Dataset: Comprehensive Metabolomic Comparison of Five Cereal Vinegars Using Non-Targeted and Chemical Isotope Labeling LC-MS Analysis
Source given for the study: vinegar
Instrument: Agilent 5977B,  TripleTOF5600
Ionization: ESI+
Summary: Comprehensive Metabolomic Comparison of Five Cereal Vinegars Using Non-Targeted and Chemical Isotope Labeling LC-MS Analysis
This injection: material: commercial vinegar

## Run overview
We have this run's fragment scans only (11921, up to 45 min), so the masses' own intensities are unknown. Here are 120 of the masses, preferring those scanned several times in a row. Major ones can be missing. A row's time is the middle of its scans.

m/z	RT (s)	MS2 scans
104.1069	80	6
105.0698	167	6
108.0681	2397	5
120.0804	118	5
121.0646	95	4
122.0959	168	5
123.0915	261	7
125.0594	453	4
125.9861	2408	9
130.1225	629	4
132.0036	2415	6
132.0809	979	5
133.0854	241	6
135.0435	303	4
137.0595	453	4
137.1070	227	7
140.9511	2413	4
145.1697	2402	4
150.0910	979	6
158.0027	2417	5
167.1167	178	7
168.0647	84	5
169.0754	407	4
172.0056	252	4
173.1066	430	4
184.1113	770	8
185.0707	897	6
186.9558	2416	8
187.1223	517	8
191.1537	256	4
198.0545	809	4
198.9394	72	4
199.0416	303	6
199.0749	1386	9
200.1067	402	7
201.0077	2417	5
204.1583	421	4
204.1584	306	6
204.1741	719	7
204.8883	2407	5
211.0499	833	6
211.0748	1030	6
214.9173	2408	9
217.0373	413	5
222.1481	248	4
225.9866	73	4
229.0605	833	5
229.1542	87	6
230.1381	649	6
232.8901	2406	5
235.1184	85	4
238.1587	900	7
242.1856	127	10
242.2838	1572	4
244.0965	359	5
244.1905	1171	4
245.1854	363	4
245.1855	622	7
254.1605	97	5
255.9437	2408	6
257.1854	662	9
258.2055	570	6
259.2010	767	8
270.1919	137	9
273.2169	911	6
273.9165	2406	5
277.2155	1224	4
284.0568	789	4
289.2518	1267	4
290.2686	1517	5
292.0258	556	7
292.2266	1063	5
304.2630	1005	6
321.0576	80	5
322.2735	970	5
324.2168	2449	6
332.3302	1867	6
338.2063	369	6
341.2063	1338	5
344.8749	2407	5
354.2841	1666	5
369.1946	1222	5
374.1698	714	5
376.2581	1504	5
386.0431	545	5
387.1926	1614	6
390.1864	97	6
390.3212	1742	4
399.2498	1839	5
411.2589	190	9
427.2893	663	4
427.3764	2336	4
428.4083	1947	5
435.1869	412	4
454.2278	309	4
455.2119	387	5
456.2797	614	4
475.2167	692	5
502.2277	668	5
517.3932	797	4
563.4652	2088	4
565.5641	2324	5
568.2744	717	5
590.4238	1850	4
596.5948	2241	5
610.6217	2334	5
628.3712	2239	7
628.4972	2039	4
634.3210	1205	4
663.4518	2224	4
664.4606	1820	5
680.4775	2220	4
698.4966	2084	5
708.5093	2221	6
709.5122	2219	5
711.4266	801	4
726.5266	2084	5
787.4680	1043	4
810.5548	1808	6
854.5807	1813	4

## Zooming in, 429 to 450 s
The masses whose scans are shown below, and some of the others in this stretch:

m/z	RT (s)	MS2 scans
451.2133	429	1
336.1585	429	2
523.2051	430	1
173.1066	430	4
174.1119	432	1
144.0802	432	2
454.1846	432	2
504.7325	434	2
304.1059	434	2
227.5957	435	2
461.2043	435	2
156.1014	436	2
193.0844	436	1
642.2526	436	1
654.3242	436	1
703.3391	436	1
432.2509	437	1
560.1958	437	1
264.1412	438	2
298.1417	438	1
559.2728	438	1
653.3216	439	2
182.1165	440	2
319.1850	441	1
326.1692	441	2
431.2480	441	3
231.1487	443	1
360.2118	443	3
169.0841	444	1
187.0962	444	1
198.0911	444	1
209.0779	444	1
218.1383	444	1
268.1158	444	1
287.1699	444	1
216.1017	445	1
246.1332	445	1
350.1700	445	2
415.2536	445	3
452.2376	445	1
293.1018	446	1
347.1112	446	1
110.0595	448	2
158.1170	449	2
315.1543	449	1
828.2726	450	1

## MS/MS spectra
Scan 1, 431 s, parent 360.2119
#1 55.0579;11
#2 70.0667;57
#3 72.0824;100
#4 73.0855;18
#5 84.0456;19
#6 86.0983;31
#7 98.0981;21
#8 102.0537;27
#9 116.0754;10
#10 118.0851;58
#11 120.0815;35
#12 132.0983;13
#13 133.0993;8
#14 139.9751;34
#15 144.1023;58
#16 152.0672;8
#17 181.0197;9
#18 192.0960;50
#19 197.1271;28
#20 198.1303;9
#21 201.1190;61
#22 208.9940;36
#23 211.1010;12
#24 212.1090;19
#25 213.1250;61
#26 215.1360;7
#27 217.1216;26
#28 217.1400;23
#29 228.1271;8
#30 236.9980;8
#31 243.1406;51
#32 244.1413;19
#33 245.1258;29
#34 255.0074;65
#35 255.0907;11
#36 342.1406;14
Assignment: Tentative composition C16H30N3O6+. This scan alone may not settle the call.

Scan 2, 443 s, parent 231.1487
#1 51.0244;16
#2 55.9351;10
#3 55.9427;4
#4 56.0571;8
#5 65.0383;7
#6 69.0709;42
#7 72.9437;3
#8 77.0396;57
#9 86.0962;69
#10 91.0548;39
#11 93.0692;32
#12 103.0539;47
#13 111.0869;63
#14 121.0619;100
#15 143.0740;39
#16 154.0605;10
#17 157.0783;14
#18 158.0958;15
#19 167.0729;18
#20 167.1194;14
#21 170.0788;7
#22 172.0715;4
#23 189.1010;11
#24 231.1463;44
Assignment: Likely formula C14H18N2O ([M+H]+, ion C14H19N2O+).
Peak assignments:
  65.0383 C5H5+ (loss of C9H14N2O)
  69.0709 C5H9+ (loss of C9H10N2O)
  77.0396 C6H5+ (loss of C8H14N2O)
  86.0962 C5H12N+ (loss of C9H7NO)
  91.0548 C7H7+ (loss of C7H12N2O)
  93.0692 C7H9+ (loss of C7H10N2O)
  103.0539 C8H7+ (loss of C6H12N2O)
  143.0740 C10H9N+•
  158.0958 C11H12N+ (loss of C3H7NO)
  167.0729 C12H9N+•
  189.1010 C11H13N2O+ (loss of C3H6)

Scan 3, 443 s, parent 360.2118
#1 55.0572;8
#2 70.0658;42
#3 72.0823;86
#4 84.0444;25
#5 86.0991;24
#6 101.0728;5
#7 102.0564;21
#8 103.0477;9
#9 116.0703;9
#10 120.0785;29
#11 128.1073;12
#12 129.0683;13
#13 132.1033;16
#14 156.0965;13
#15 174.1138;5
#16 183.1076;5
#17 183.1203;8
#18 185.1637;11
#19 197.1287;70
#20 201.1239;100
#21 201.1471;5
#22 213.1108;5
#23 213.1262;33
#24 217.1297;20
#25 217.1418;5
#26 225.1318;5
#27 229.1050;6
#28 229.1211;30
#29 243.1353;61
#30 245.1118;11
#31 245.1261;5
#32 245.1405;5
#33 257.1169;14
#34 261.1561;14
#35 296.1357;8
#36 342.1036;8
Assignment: Likely formula C16H29N3O6 ([M+H]+, ion C16H30N3O6+). This scan alone may not settle the call.
Peak assignments:
  70.0658 C4H8N+
  84.0444 C4H6NO+
  116.0703 C5H10NO2+
  128.1073 C7H14NO+
  174.1138 C8H16NO3+ (loss of C8H14N2O3)
  185.1637 C10H21N2O+ (loss of C6H9NO5)
  197.1287 C10H17N2O2+ (loss of C6H13NO4)
  201.1239 C9H17N2O3+ (loss of C7H13NO3)
  243.1353 C11H19N2O4+ (loss of C5H11NO2)
  245.1118 C10H17N2O5+ (loss of C6H13NO)
Chance of each structure for C16H29N3O6 [M+H]+:
  Val-Glu-Ile, CCC(C)C(NC(=O)C(CCC(=O)O)NC(=O)C(N)C(C)C)C(=O)O, p=0.06
  Val-Glu-Leu, CC(C)CC(NC(=O)C(CCC(=O)O)NC(=O)C(N)C(C)C)C(=O)O, p=0.06
  none of these, p=0.88

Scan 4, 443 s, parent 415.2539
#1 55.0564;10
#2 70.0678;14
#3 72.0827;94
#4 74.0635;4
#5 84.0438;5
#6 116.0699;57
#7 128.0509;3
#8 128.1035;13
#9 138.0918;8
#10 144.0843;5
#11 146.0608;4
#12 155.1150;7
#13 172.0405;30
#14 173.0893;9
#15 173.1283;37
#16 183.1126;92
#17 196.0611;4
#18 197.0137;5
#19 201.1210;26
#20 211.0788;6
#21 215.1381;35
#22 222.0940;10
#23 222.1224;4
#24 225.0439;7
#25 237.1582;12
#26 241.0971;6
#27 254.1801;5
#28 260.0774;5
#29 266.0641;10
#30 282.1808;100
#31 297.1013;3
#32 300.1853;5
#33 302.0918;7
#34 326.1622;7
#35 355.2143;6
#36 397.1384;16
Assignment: Likely formula C19H34N4O6 ([M+H]+, ion C19H35N4O6+).
Peak assignments:
  84.0438 C4H6NO+
  116.0699 C5H10NO2+
  138.0918 C8H12NO+
  172.0405 C10H6NO2+
  173.1283 C8H17N2O2+
  183.1126 C9H15N2O2+
  196.0611 C9H10NO4+
  215.1381 C10H19N2O3+
  222.1224 C11H16N3O2+ (loss of C8H19NO4)
  282.1808 C14H24N3O3+ (loss of C5H11NO3)
  326.1622 C16H24NO6+ (loss of C3H11N3)
Chance of each structure for C19H34N4O6 [M+H]+:
  CC(C)C(N)C(=O)NC(C(=O)NC(C(=O)N1CCCC1C(=O)O)C(C)C)C(C)O (in silico), p=0.10
  none of these, p=0.90

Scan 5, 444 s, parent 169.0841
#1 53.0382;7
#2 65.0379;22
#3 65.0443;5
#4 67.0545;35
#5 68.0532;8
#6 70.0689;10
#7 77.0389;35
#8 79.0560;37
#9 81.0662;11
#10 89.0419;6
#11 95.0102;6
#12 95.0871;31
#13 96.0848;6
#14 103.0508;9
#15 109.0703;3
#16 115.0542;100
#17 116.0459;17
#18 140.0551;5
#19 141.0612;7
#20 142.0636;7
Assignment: Tentative composition C9H13O3+. This ion alone may not settle the call.
Peak assignments:
  53.0382 C4H5+ (loss of C5H8O3)
  65.0379 C5H5+ (loss of C4H8O3)
  67.0545 C5H7+ (loss of C4H6O3)
  77.0389 C6H5+ (loss of C3H8O3)
  115.0542 C9H7+ (loss of 3 H2O)

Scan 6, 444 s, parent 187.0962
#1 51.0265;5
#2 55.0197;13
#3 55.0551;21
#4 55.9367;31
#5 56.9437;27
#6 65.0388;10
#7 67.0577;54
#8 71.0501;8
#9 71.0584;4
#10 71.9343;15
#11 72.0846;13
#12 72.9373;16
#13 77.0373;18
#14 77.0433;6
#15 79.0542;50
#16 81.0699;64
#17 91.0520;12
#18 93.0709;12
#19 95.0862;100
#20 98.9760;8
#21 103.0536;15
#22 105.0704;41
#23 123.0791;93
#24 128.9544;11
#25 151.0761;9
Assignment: Likely formula C9H14O4 ([M+H]+, ion C9H15O4+). This scan alone may not settle the call.
Peak assignments:
  55.0551 C4H7+ (loss of C5H8O4)
  65.0388 C5H5+ (loss of C4H10O4)
  71.0501 C4H7O+ (loss of C5H8O3)
  79.0542 C6H7+ (loss of C3H8O4)
  81.0699 C6H9+ (loss of C3H6O4)
  93.0709 C7H9+ (loss of C2H6O4)
  95.0862 C7H11+ (loss of C2H4O4)
  103.0536 C8H7+
  105.0704 C8H9+
  151.0761 C9H11O2+ (loss of 2 H2O)

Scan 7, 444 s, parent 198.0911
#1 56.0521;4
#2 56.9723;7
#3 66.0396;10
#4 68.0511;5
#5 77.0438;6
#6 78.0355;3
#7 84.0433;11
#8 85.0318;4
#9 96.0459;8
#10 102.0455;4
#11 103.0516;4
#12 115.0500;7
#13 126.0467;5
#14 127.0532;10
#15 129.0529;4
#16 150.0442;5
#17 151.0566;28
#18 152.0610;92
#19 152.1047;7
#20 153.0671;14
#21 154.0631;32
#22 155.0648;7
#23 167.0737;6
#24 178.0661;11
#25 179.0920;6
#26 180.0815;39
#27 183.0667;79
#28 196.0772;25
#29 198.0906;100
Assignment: Tentative composition C13H12NO+. This spectrum alone may not be enough to confirm it.

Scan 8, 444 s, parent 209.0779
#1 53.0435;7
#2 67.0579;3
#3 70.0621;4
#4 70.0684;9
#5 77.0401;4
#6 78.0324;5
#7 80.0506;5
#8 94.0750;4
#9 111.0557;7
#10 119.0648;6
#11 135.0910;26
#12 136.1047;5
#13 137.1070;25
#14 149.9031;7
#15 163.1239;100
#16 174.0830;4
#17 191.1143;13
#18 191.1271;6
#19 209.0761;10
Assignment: Elutes with scan 6, and the two masses fit one molecule, C9H14O4, as [M+H]+ there and [M+Na]+ here. That would make the ion C9H14NaO4+.

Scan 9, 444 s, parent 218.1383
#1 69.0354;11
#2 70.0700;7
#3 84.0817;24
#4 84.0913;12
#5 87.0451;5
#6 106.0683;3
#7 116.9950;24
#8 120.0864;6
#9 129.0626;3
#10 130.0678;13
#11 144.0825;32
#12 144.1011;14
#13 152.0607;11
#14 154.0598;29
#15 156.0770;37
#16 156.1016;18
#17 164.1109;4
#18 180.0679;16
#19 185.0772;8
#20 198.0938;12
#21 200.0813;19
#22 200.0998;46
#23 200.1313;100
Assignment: Composition C10H20NO4+; not identified further.

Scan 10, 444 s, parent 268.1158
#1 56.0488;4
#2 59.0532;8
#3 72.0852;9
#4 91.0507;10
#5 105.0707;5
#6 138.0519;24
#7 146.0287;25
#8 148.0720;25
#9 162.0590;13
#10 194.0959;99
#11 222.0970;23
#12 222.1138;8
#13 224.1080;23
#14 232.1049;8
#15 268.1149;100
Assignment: Composition C11H19NNaO5+; not identified further. This ion alone may not settle the call.

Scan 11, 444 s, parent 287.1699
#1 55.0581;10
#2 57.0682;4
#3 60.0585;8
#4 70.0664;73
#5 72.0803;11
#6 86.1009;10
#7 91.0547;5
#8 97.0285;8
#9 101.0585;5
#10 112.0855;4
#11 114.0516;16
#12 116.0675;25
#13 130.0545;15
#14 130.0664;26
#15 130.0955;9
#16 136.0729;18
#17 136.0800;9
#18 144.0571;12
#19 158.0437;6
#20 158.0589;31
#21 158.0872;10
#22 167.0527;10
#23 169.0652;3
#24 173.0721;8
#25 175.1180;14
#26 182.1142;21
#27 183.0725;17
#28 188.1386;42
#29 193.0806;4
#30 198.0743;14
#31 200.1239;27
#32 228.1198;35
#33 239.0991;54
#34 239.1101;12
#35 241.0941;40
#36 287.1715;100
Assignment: Tentative composition C12H23N4O4+. This scan alone may not settle the call.

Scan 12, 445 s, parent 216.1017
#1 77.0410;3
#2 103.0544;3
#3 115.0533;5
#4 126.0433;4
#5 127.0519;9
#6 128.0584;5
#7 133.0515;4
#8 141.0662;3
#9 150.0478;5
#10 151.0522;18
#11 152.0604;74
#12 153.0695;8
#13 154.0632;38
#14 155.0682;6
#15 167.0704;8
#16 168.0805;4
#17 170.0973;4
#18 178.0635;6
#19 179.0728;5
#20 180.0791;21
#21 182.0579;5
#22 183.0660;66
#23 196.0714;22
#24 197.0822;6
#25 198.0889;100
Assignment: Tentative composition C13H14NO2+. This spectrum alone may not be enough to confirm it. Much of the strong signal is not assigned to this ion.

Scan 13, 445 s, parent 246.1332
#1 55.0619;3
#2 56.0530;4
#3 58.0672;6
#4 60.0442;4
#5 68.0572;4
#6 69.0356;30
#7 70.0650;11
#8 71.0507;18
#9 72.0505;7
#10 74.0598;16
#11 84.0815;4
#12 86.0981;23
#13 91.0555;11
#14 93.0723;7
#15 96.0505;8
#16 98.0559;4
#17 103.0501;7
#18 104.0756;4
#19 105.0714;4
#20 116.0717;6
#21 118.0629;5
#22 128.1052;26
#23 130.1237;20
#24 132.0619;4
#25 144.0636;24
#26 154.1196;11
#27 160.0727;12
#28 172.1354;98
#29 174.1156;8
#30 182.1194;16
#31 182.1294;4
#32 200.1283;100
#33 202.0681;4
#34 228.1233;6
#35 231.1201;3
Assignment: Tentative composition C11H20NO5+. This spectrum alone may not be enough to confirm it. Much of the strong signal is not assigned to this ion.

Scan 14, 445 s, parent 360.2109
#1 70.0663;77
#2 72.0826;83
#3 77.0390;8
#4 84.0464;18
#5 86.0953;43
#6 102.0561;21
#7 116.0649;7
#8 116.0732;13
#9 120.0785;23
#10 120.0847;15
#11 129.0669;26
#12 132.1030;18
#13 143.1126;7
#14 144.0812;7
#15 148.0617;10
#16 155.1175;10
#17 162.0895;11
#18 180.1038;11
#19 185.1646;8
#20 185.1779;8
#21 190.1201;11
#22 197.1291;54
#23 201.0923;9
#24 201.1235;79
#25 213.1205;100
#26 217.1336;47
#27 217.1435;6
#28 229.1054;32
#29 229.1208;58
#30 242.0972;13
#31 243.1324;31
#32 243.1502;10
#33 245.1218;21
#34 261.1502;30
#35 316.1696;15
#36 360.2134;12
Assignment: Likely formula C16H29N3O6 ([M+H]+, ion C16H30N3O6+).

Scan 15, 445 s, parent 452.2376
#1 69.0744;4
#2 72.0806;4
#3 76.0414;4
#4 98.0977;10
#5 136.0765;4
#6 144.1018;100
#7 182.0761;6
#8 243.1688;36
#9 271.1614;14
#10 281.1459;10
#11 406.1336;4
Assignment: Likely formula C22H33N3O7 ([M+H]+, ion C22H34N3O7+). Class: Carboxylic acids and derivatives.
Peak assignments:
  72.0806 C4H10N+
  144.1018 C7H14NO2+
  182.0761 C4H12N3O5+
  243.1688 C12H23N2O3+

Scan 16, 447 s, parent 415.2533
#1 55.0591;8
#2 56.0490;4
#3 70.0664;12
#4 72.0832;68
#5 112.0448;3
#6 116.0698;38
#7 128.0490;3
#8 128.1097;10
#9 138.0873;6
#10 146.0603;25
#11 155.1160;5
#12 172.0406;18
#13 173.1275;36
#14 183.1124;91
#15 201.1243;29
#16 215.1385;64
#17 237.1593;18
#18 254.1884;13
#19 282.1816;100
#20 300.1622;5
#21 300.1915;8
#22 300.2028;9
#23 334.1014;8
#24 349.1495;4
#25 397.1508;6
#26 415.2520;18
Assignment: Likely formula C19H34N4O6 ([M+H]+, ion C19H35N4O6+).
Peak assignments:
  56.0490 C3H6N+
  116.0698 C5H10NO2+
  138.0873 C3H12N3O3+
  146.0603 C9H8NO+
  172.0406 C10H6NO2+
  173.1275 C8H17N2O2+
  183.1124 C9H15N2O2+
  201.1243 C9H17N2O3+
  215.1385 C10H19N2O3+
  237.1593 C13H21N2O2+ (loss of C6H14N2O4)
  282.1816 C14H24N3O3+ (loss of C5H11NO3)
  300.1915 C14H26N3O4+ (loss of C5H9NO2)
  415.2520 precursor
Chance of each structure for C19H34N4O6 [M+H]+:
  CC(C)C(N)C(=O)NC(C(=O)NC(C(=O)N1CCCC1C(=O)O)C(C)C)C(C)O (in silico), p=0.10
  none of these, p=0.90

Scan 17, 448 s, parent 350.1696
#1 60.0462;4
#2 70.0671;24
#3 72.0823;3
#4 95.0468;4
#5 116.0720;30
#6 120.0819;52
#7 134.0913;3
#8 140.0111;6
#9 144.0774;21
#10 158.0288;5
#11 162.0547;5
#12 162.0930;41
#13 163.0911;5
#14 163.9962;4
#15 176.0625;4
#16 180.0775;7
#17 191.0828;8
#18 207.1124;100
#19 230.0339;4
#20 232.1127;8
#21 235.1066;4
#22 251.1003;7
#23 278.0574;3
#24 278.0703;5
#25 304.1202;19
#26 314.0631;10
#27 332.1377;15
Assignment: [M+H]+ of C17H23N3O5; probably Ser-Phe-Pro, NC(CO)C(=O)NC(Cc1ccccc1)C(=O)N1CCCC1C(=O)O or a near isomer. Class: Carboxylic acids and derivatives.
Peak assignments:
  120.0819 C8H10N+
  144.0774 C5H10N3O2+
  162.0547 C9H8NO2+ (loss of C8H16N2O3)
  180.0775 C8H10N3O2+ (loss of C9H14O3)
  191.0828 C10H11N2O2+ (loss of C7H13NO3)
  207.1124 C11H15N2O2+ (loss of C6H9NO3)
  235.1066 C12H15N2O3+ (loss of C5H9NO2)
  304.1202 C16H18NO5+ (loss of CH6N2)
  332.1377 C17H20N2O5+•

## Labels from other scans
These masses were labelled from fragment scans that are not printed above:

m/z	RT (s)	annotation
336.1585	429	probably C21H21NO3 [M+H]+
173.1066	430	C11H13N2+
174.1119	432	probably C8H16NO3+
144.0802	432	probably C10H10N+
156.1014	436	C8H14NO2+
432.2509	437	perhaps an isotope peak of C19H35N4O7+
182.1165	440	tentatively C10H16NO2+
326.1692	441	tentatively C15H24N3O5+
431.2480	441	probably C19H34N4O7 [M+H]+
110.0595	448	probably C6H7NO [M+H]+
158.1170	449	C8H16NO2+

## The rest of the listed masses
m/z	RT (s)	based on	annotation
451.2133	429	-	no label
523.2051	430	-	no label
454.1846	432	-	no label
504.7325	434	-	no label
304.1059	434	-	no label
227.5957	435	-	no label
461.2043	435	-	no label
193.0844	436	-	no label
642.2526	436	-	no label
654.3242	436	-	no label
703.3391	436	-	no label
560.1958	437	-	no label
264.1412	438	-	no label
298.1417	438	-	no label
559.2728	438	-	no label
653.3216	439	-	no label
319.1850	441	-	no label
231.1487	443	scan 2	probably C14H18N2O [M+H]+
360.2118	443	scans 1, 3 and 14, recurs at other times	probably C16H29N3O6 [M+H]+ (perhaps background, or a peak's tail)
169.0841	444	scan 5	tentatively C9H13O3+
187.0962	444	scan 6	probably C9H14O4 [M+H]+
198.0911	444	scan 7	tentatively C13H12NO+
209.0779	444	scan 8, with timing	probably [M+Na]+ of the molecule that gives 187.0962 (C9H14O4)
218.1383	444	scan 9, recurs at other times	probably C10H20NO4+ (perhaps background, or a peak's tail)
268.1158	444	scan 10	probably C11H19NNaO5+
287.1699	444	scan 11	tentatively C12H23N4O4+
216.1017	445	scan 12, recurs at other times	tentatively C13H14NO2+ (the spectrum may be mixed) (perhaps background, or a peak's tail)
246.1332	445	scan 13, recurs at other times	tentatively C11H20NO5+ (the spectrum may be mixed) (perhaps background, or a peak's tail)
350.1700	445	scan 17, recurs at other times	likely Ser-Phe-Pro or an isomer, C17H23N3O5 [M+H]+ (perhaps background, or a peak's tail)
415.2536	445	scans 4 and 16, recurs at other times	probably C19H34N4O6 [M+H]+ (perhaps background, or a peak's tail)
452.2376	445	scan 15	probably C22H33N3O7 [M+H]+
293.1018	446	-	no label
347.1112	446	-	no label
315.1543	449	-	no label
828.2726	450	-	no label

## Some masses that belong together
- At 444 s, 2 masses probably come from one molecule, C9H14O4: 187.0962 [M+H]+ and 209.0779 [M+Na]+.